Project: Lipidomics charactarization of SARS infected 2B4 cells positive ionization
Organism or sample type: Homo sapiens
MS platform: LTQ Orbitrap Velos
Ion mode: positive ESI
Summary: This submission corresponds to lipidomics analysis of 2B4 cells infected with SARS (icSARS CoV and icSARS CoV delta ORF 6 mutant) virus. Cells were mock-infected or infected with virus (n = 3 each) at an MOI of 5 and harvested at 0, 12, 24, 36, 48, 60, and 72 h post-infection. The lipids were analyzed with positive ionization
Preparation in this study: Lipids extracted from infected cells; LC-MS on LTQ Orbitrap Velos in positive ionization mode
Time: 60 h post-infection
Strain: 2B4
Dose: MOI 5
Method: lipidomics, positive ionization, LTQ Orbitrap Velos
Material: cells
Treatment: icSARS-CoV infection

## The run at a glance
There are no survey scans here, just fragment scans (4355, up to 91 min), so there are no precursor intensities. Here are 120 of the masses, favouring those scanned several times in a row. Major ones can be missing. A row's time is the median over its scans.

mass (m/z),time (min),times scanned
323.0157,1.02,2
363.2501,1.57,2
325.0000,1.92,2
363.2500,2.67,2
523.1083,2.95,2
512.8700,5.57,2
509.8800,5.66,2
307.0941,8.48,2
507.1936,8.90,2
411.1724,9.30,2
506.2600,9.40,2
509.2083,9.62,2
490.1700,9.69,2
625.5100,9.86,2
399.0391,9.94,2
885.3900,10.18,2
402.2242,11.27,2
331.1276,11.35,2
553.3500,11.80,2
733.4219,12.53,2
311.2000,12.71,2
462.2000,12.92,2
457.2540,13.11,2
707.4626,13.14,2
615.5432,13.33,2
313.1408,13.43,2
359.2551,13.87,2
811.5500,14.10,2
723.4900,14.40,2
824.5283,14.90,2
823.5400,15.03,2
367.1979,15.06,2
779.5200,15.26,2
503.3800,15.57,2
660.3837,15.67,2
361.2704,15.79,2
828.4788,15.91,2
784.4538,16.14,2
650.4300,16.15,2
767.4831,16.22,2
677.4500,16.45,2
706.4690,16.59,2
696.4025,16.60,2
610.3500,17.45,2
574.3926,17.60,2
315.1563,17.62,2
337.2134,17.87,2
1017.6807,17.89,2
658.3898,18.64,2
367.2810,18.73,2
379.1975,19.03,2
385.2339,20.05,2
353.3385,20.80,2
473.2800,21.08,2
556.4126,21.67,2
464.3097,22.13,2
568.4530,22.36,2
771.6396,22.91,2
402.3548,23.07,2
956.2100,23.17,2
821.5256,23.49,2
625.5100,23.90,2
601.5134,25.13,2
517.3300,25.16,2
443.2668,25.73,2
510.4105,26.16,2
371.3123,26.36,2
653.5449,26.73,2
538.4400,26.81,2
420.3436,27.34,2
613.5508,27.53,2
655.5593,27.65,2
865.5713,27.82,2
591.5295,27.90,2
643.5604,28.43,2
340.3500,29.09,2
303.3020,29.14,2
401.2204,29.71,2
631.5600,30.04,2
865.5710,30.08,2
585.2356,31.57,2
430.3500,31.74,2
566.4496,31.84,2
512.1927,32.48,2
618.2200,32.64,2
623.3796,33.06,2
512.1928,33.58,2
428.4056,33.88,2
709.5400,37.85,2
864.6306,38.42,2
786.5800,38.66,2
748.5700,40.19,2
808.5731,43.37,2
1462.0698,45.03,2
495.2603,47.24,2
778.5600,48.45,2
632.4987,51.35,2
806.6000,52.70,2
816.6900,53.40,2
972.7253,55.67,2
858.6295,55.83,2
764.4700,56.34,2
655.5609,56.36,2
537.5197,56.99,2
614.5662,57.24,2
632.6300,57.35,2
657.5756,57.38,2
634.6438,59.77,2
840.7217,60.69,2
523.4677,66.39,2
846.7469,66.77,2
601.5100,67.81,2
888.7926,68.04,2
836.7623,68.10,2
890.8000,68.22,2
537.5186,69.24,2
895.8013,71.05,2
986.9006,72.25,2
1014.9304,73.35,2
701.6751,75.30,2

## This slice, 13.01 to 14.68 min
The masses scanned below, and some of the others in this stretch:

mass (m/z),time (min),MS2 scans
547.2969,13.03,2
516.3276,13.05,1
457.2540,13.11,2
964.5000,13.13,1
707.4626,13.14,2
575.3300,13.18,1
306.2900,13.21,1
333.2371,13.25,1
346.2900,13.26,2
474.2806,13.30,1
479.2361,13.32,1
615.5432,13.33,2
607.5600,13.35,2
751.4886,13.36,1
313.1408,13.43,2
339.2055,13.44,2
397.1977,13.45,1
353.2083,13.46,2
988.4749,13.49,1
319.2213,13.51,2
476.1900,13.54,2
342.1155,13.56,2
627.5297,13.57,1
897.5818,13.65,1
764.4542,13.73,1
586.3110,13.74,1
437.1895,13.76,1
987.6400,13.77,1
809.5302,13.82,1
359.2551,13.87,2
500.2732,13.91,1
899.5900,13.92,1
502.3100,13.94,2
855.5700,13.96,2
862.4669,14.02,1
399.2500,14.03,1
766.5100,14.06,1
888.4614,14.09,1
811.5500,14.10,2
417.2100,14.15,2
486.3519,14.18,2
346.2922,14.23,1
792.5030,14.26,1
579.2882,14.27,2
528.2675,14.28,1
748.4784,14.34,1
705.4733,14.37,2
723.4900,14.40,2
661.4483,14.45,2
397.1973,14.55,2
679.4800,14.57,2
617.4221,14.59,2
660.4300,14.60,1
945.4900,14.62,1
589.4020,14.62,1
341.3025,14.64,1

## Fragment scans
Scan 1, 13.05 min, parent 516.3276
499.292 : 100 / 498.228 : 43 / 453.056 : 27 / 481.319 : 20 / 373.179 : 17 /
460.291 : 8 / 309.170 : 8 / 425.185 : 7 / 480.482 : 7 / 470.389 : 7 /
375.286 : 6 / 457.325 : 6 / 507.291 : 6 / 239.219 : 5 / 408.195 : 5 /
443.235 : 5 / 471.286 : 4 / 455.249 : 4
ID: Tentative composition C30H46NO6+. This scan alone may not settle the call.

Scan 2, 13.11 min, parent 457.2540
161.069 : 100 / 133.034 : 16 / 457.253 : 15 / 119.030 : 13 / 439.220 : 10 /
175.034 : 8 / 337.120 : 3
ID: Tentative composition C27H37O6+. This scan alone may not settle the call. Much of the strong signal is not assigned to this ion.

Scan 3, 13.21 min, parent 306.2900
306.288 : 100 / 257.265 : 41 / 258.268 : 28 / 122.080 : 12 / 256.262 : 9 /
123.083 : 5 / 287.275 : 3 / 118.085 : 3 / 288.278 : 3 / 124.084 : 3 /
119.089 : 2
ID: No formula scored well. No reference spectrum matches.

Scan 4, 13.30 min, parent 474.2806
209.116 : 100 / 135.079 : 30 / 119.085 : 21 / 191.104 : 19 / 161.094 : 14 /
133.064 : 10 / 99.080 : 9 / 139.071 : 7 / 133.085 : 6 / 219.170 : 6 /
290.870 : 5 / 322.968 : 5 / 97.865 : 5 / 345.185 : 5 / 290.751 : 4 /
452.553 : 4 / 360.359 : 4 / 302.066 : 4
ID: Tentative composition C27H40NO6+. This scan alone may not settle the call.
Assigned peaks:
  m/z 209.116 C12H17O3+
  m/z 135.079 C9H11O+
  m/z 133.064 C9H9O+
  m/z 119.085 C9H11+
  m/z 99.080 C6H11O+

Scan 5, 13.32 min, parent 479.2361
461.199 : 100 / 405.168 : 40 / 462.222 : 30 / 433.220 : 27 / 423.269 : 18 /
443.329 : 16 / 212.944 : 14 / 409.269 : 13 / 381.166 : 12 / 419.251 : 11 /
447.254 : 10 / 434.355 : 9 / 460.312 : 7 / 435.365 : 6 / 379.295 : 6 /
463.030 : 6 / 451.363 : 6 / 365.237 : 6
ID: Tentative composition C27H36NaO6+.

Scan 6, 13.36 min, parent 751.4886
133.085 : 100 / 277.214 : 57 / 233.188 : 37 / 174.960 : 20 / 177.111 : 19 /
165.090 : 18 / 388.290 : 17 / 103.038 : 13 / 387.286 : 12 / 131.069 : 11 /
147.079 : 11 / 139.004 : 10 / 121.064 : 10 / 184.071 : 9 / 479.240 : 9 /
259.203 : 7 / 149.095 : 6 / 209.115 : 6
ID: Small ions: 149.095 C10H13O+, 133.085 C6H13O3+, 131.069 C6H11O3+, 121.064 C8H9O+, 103.038 C4H7O3+. Commonly read as 133.085 (polyethylene glycol unit), though other structures fit. Formula candidates: C37H71N2O13+ 0.11. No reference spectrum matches.

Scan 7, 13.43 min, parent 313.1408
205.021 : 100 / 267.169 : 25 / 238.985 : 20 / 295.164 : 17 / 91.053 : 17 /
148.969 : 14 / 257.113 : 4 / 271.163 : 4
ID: The ion is C19H21O4+. This scan alone may not settle the call. Much of the strong signal is not assigned to this ion.

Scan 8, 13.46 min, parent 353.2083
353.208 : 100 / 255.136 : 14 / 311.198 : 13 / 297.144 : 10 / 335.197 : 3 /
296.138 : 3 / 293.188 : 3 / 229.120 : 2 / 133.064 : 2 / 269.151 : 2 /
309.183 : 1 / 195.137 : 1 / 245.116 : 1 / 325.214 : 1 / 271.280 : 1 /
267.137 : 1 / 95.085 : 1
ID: The ion is C23H29O3+.
Assigned peaks:
  m/z 353.208 precursor
  m/z 335.197 C23H27O2+ (loss of H2O)
  m/z 325.214 C22H29O2+ (loss of CO)
  m/z 311.198 C21H27O2+ (loss of C2H2O)
  m/z 309.183 C21H25O2+ (loss of C2H4O)
  m/z 296.138 C19H20O3+•
  m/z 293.188 C21H25O+ (loss of C2H4O2)
  m/z 269.151 C18H21O2+ (loss of C5H8O)
  m/z 255.136 C17H19O2+ (loss of C6H10O)
  m/z 245.116 C15H17O3+
  m/z 229.120 C15H17O2+
  m/z 195.137 C12H19O2+
  m/z 133.064 C9H9O+

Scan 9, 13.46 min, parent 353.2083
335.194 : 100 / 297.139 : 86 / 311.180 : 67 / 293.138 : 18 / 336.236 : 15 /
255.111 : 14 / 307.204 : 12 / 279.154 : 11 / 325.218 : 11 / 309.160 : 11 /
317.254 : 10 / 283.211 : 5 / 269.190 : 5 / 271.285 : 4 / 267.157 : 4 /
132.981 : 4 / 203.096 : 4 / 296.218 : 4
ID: Tentative composition C23H29O3+. This scan alone may not settle the call. Much of the strong signal is not assigned to this ion.

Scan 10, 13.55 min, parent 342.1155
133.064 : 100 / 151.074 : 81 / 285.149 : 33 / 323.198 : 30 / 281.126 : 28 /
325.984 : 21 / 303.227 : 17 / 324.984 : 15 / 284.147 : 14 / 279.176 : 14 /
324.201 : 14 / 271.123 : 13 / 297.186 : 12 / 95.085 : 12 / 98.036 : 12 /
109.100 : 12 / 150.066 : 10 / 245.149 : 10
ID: Small ions: 109.100 C8H13+, 95.085 C7H11+. No formula scored well. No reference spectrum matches.

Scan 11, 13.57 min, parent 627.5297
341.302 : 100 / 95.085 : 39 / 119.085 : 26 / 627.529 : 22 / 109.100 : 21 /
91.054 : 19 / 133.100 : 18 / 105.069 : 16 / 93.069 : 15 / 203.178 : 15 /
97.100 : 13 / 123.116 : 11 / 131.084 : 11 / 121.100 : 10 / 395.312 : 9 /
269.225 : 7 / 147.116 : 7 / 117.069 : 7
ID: Ion C41H71O4+, likely [M+H-H2O]+ of C41H72O5; structure open. Class: Glycerolipids.
Assigned peaks:
  m/z 627.529 precursor
  m/z 395.312 C24H43O4+
  m/z 341.302 C21H41O3+
  m/z 269.225 C20H29+
  m/z 203.178 C15H23+
  m/z 147.116 C11H15+
  m/z 133.100 C10H13+
  m/z 131.084 C10H11+
  m/z 123.116 C9H15+
  m/z 121.100 C9H13+
  m/z 119.085 C9H11+
  m/z 117.069 C9H9+
  m/z 109.100 C8H13+
  m/z 105.069 C8H9+
  m/z 97.100 C7H13+
  m/z 95.085 C7H11+
  m/z 93.069 C7H9+
  m/z 91.054 C7H7+

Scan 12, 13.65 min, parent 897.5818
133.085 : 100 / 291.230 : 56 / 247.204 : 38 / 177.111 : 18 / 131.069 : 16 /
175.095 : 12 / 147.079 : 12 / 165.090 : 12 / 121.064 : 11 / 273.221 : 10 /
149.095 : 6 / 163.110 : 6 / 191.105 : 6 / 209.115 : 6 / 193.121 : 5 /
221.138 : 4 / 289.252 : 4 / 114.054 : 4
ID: Small ions: 165.090 C10H13O2+, 163.110 C11H15O+, 149.095 C10H13O+, 133.085 C6H13O3+, 131.069 C6H11O3+, 121.064 C8H9O+. Commonly read as 133.085 (polyethylene glycol unit), though other structures fit. No formula scored well. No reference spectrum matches.

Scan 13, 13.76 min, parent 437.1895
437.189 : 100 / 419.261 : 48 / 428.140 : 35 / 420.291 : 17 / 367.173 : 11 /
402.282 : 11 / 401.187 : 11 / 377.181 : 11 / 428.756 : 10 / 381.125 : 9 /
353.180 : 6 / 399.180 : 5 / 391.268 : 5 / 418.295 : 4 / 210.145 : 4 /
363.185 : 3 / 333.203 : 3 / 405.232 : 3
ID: Tentative composition C24H30NaO6+. This ion alone may not settle the call. Much of the strong signal is not assigned to this ion.

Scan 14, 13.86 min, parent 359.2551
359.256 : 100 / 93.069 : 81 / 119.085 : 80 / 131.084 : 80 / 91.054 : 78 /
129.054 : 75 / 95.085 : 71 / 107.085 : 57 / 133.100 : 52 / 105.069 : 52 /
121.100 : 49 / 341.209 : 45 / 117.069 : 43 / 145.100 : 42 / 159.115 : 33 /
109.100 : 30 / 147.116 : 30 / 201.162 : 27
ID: The ion is C23H35O3+.
Assigned peaks:
  m/z 359.256 precursor
  m/z 201.162 C15H21+
  m/z 159.115 C12H15+
  m/z 147.116 C11H15+
  m/z 145.100 C11H13+
  m/z 133.100 C10H13+
  m/z 131.084 C10H11+
  m/z 129.054 C6H9O3+
  m/z 121.100 C9H13+
  m/z 119.085 C9H11+
  m/z 117.069 C9H9+
  m/z 109.100 C8H13+
  m/z 107.085 C8H11+
  m/z 105.069 C8H9+
  m/z 95.085 C7H11+
  m/z 93.069 C7H9+
  m/z 91.054 C7H7+

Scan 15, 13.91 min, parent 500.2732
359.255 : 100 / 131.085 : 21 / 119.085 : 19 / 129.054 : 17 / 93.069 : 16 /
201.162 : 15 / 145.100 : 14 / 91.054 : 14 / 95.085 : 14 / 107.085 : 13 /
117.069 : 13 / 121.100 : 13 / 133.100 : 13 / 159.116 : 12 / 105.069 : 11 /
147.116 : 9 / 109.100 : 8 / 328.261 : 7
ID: [M+H]+ of LPE 20:5, C25H42NO7P (rule-based lipid annotation).
Assigned peaks:
  m/z 359.255 C23H35O3+
  m/z 328.261 C22H34NO+
  m/z 201.162 C15H21+
  m/z 159.116 C12H15+
  m/z 147.116 C11H15+
  m/z 145.100 C11H13+
  m/z 133.100 C10H13+
  m/z 131.085 C10H11+
  m/z 129.054 C6H9O3+
  m/z 121.100 C9H13+
  m/z 119.085 C9H11+
  m/z 117.069 C9H9+
  m/z 109.100 C8H13+
  m/z 107.085 C8H11+
  m/z 105.069 C8H9+
  m/z 95.085 C7H11+
  m/z 93.069 C7H9+
  m/z 91.054 C7H7+

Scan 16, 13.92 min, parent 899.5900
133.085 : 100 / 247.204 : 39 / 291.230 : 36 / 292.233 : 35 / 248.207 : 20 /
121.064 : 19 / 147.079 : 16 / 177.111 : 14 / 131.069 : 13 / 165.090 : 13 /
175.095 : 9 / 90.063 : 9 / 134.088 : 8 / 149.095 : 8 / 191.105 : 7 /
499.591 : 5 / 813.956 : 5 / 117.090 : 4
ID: Small ions: 149.095 C10H13O+, 133.085 C6H13O3+, 131.069 C6H11O3+, 121.064 C8H9O+. Commonly read as 133.085 (polyethylene glycol unit), though other structures fit. No formula scored well. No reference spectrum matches.

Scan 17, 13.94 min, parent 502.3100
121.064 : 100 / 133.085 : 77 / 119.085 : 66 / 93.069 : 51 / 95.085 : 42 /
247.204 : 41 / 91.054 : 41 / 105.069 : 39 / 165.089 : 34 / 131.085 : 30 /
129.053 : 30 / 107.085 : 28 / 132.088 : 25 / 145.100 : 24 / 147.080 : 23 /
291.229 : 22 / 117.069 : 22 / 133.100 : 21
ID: Small ions: 145.100 C11H13+, 133.100 C10H13+, 133.085 C6H13O3+, 131.085 C10H11+, 129.053 C6H9O3+, 121.064 C8H9O+, 119.085 C9H11+, 117.069 C9H9+, 107.085 C8H11+, 105.069 C8H9+, 95.085 C7H11+, 93.069 C7H9+, 91.054 C7H7+. Commonly read as 133.085 (polyethylene glycol unit), 91.054 (benzyl or tropylium), though other structures fit. Formula candidates: C22H49NO9P+ 0.48; C29H44NO6+ 0.11. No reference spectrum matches.

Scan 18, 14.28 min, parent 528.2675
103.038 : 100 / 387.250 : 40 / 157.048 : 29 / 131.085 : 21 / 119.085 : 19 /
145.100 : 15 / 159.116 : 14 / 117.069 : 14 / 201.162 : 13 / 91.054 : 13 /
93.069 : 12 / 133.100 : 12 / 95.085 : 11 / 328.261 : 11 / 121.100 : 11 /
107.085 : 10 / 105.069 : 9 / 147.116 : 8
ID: Ion C26H43NO8P+, likely [M+H]+ of C26H42NO8P; structure open. Class: Glycerophospholipids.
Assigned peaks:
  m/z 387.250 C24H35O4+
  m/z 328.261 C22H34NO+
  m/z 201.162 C15H21+
  m/z 159.116 C12H15+
  m/z 157.048 C7H9O4+
  m/z 147.116 C11H15+
  m/z 145.100 C11H13+
  m/z 133.100 C10H13+
  m/z 131.085 C10H11+
  m/z 121.100 C9H13+
  m/z 119.085 C9H11+
  m/z 117.069 C9H9+
  m/z 107.085 C8H11+
  m/z 105.069 C8H9+
  m/z 103.038 C4H7O3+
  m/z 95.085 C7H11+
  m/z 93.069 C7H9+
  m/z 91.054 C7H7+

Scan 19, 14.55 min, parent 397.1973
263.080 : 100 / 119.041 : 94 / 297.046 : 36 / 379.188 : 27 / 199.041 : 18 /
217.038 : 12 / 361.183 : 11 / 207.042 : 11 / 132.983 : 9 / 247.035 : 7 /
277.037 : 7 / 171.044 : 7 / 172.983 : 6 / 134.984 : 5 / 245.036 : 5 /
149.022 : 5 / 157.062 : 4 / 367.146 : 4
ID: The ion is C24H29O5+. This scan alone may not settle the call. Much of the strong signal is not assigned to this ion.

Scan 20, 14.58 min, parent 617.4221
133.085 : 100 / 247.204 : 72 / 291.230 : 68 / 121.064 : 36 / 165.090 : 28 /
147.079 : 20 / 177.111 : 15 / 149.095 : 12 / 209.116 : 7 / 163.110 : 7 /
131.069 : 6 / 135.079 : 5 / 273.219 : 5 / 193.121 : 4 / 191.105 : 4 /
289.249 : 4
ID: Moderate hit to Nonoxynol-9, CCCCCCCCCc1ccc(OCCOCCOCCOCCOCCOCCOCCOCCOCCO)cc1; C33H60O10 as [M+H]+. The formula is firmer than the structure. Class: Phenol ethers.
Assigned peaks:
  m/z 291.230 C19H31O2+
  m/z 273.219 C19H29O+
  m/z 247.204 C17H27O+
  m/z 177.111 C8H17O4+
  m/z 165.090 C10H13O2+
  m/z 149.095 C10H13O+
  m/z 147.079 C10H11O+
  m/z 133.085 C6H13O3+
  m/z 121.064 C8H9O+

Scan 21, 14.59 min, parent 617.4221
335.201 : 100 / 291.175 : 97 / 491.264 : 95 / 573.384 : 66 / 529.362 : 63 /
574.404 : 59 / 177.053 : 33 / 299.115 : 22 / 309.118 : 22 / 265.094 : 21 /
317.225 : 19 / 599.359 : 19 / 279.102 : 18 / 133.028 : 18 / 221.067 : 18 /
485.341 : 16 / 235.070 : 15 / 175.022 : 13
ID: Tentative composition C34H57N4O6+.
Assigned peaks:
  m/z 573.384 C33H53N2O6+ (loss of CH4N2)
  m/z 485.341 C25H47N3O6+•
  m/z 317.225 C24H29+
  m/z 309.118 C13H17N4O5+
  m/z 299.115 C20H15N2O+
  m/z 279.102 C21H13N+•
  m/z 265.094 C16H13N2O2+
  m/z 235.070 C11H11N2O4+
  m/z 221.067 C11H11NO4+•
  m/z 177.053 C10H9O3+
  m/z 175.022 C6H7O6+
  m/z 133.028 C8H5O2+

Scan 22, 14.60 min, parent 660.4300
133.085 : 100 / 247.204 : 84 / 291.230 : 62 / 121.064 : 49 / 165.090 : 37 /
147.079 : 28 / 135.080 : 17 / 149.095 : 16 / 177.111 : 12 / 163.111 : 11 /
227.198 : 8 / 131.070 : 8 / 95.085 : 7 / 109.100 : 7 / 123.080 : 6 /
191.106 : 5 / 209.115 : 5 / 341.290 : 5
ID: Small ions: 163.111 C11H15O+, 149.095 C10H13O+, 135.080 C9H11O+, 133.085 C6H13O3+, 131.070 C6H11O3+, 123.080 C8H11O+, 121.064 C8H9O+, 109.100 C8H13+, 95.085 C7H11+. Commonly read as 133.085 (polyethylene glycol unit), though other structures fit. No formula scored well. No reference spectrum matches.

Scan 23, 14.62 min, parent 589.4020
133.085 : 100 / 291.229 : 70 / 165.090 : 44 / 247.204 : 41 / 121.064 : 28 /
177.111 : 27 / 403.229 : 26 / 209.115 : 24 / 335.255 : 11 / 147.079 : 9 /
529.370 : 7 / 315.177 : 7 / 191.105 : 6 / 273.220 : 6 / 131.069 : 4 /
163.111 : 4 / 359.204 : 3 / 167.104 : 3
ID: Ion C30H57N2O9+, likely [M+NH4]+ of C30H53NO9; structure open.
Assigned peaks:
  m/z 529.370 C29H53O8+ (loss of CH4N2O)
  m/z 403.229 C20H35O8+
  m/z 335.255 C21H35O3+
  m/z 315.177 C16H27O6+
  m/z 291.229 C19H31O2+
  m/z 273.220 C19H29O+
  m/z 247.204 C17H27O+
  m/z 209.115 C12H17O3+
  m/z 191.105 C12H15O2+
  m/z 177.111 C8H17O4+
  m/z 165.090 C10H13O2+
  m/z 163.111 C11H15O+
  m/z 147.079 C10H11O+
  m/z 133.085 C6H13O3+
  m/z 131.069 C6H11O3+
  m/z 121.064 C8H9O+
Structure candidates for C30H53NO9 [M+NH4]+, most likely first:
  CCCCCCCCCc1ccc(OCCOCCOCCOCCOCCOCCOCCOC(N)=O)cc1 (in silico) 0.11
  something else 0.89

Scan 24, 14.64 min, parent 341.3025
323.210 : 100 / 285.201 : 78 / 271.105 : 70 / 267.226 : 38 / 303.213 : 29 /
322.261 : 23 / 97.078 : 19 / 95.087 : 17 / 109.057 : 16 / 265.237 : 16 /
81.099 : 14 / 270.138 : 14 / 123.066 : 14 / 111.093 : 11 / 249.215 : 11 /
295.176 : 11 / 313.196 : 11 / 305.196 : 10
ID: The ion is C21H41O3+. This scan alone may not settle the call.

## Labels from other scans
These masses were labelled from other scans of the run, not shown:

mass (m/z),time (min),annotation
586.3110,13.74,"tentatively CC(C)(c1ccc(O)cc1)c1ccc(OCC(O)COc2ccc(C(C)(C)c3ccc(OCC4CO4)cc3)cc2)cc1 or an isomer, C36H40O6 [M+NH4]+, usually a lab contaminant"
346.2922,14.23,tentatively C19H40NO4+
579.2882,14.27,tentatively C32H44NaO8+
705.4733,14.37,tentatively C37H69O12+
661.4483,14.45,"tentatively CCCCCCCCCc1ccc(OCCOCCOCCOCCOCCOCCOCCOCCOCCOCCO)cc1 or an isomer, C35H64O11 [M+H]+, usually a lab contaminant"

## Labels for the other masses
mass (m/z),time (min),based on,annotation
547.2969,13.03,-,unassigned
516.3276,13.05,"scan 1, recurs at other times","tentatively C30H46NO6+ (perhaps background, or a peak's tail)"
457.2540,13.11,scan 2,tentatively C27H37O6+ (the spectrum may be mixed)
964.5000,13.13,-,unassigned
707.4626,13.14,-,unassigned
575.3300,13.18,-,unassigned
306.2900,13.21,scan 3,unassigned
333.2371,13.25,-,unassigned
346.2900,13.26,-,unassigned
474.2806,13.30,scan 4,tentatively C27H40NO6+
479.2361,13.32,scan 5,tentatively C27H36NaO6+
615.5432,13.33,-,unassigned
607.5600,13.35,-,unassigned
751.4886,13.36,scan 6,unassigned
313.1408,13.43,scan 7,probably C19H21O4+ (the spectrum may be mixed)
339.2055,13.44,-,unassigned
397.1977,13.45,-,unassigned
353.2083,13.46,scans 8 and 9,C23H29O3+
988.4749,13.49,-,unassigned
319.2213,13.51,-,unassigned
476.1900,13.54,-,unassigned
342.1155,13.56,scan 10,unassigned
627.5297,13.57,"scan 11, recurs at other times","probably C41H72O5 [M+H-H2O]+ (perhaps background, or a peak's tail)"
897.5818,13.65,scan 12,unassigned
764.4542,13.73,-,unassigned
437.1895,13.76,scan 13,tentatively C24H30NaO6+ (the spectrum may be mixed)
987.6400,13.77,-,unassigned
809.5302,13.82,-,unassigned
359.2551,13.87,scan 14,C23H35O3+
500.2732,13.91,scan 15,"LPE 20:5, C25H42NO7P [M+H]+"
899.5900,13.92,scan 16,unassigned
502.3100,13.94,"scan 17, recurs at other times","unassigned (perhaps background, or a peak's tail)"
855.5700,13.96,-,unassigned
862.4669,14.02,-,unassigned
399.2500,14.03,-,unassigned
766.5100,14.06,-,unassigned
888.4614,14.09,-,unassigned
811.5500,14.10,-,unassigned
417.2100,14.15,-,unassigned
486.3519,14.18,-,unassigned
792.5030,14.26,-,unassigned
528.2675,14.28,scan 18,probably C26H42NO8P [M+H]+
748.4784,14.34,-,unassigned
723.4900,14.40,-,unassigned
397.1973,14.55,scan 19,probably C24H29O5+ (the spectrum may be mixed)
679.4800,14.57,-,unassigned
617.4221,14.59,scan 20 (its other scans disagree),"tentatively Nonoxynol-9 or an isomer, C33H60O10 [M+H]+, usually a lab contaminant"
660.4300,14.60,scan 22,unassigned
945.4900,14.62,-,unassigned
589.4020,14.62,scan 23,probably C30H53NO9 [M+NH4]+
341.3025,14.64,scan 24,probably C21H41O3+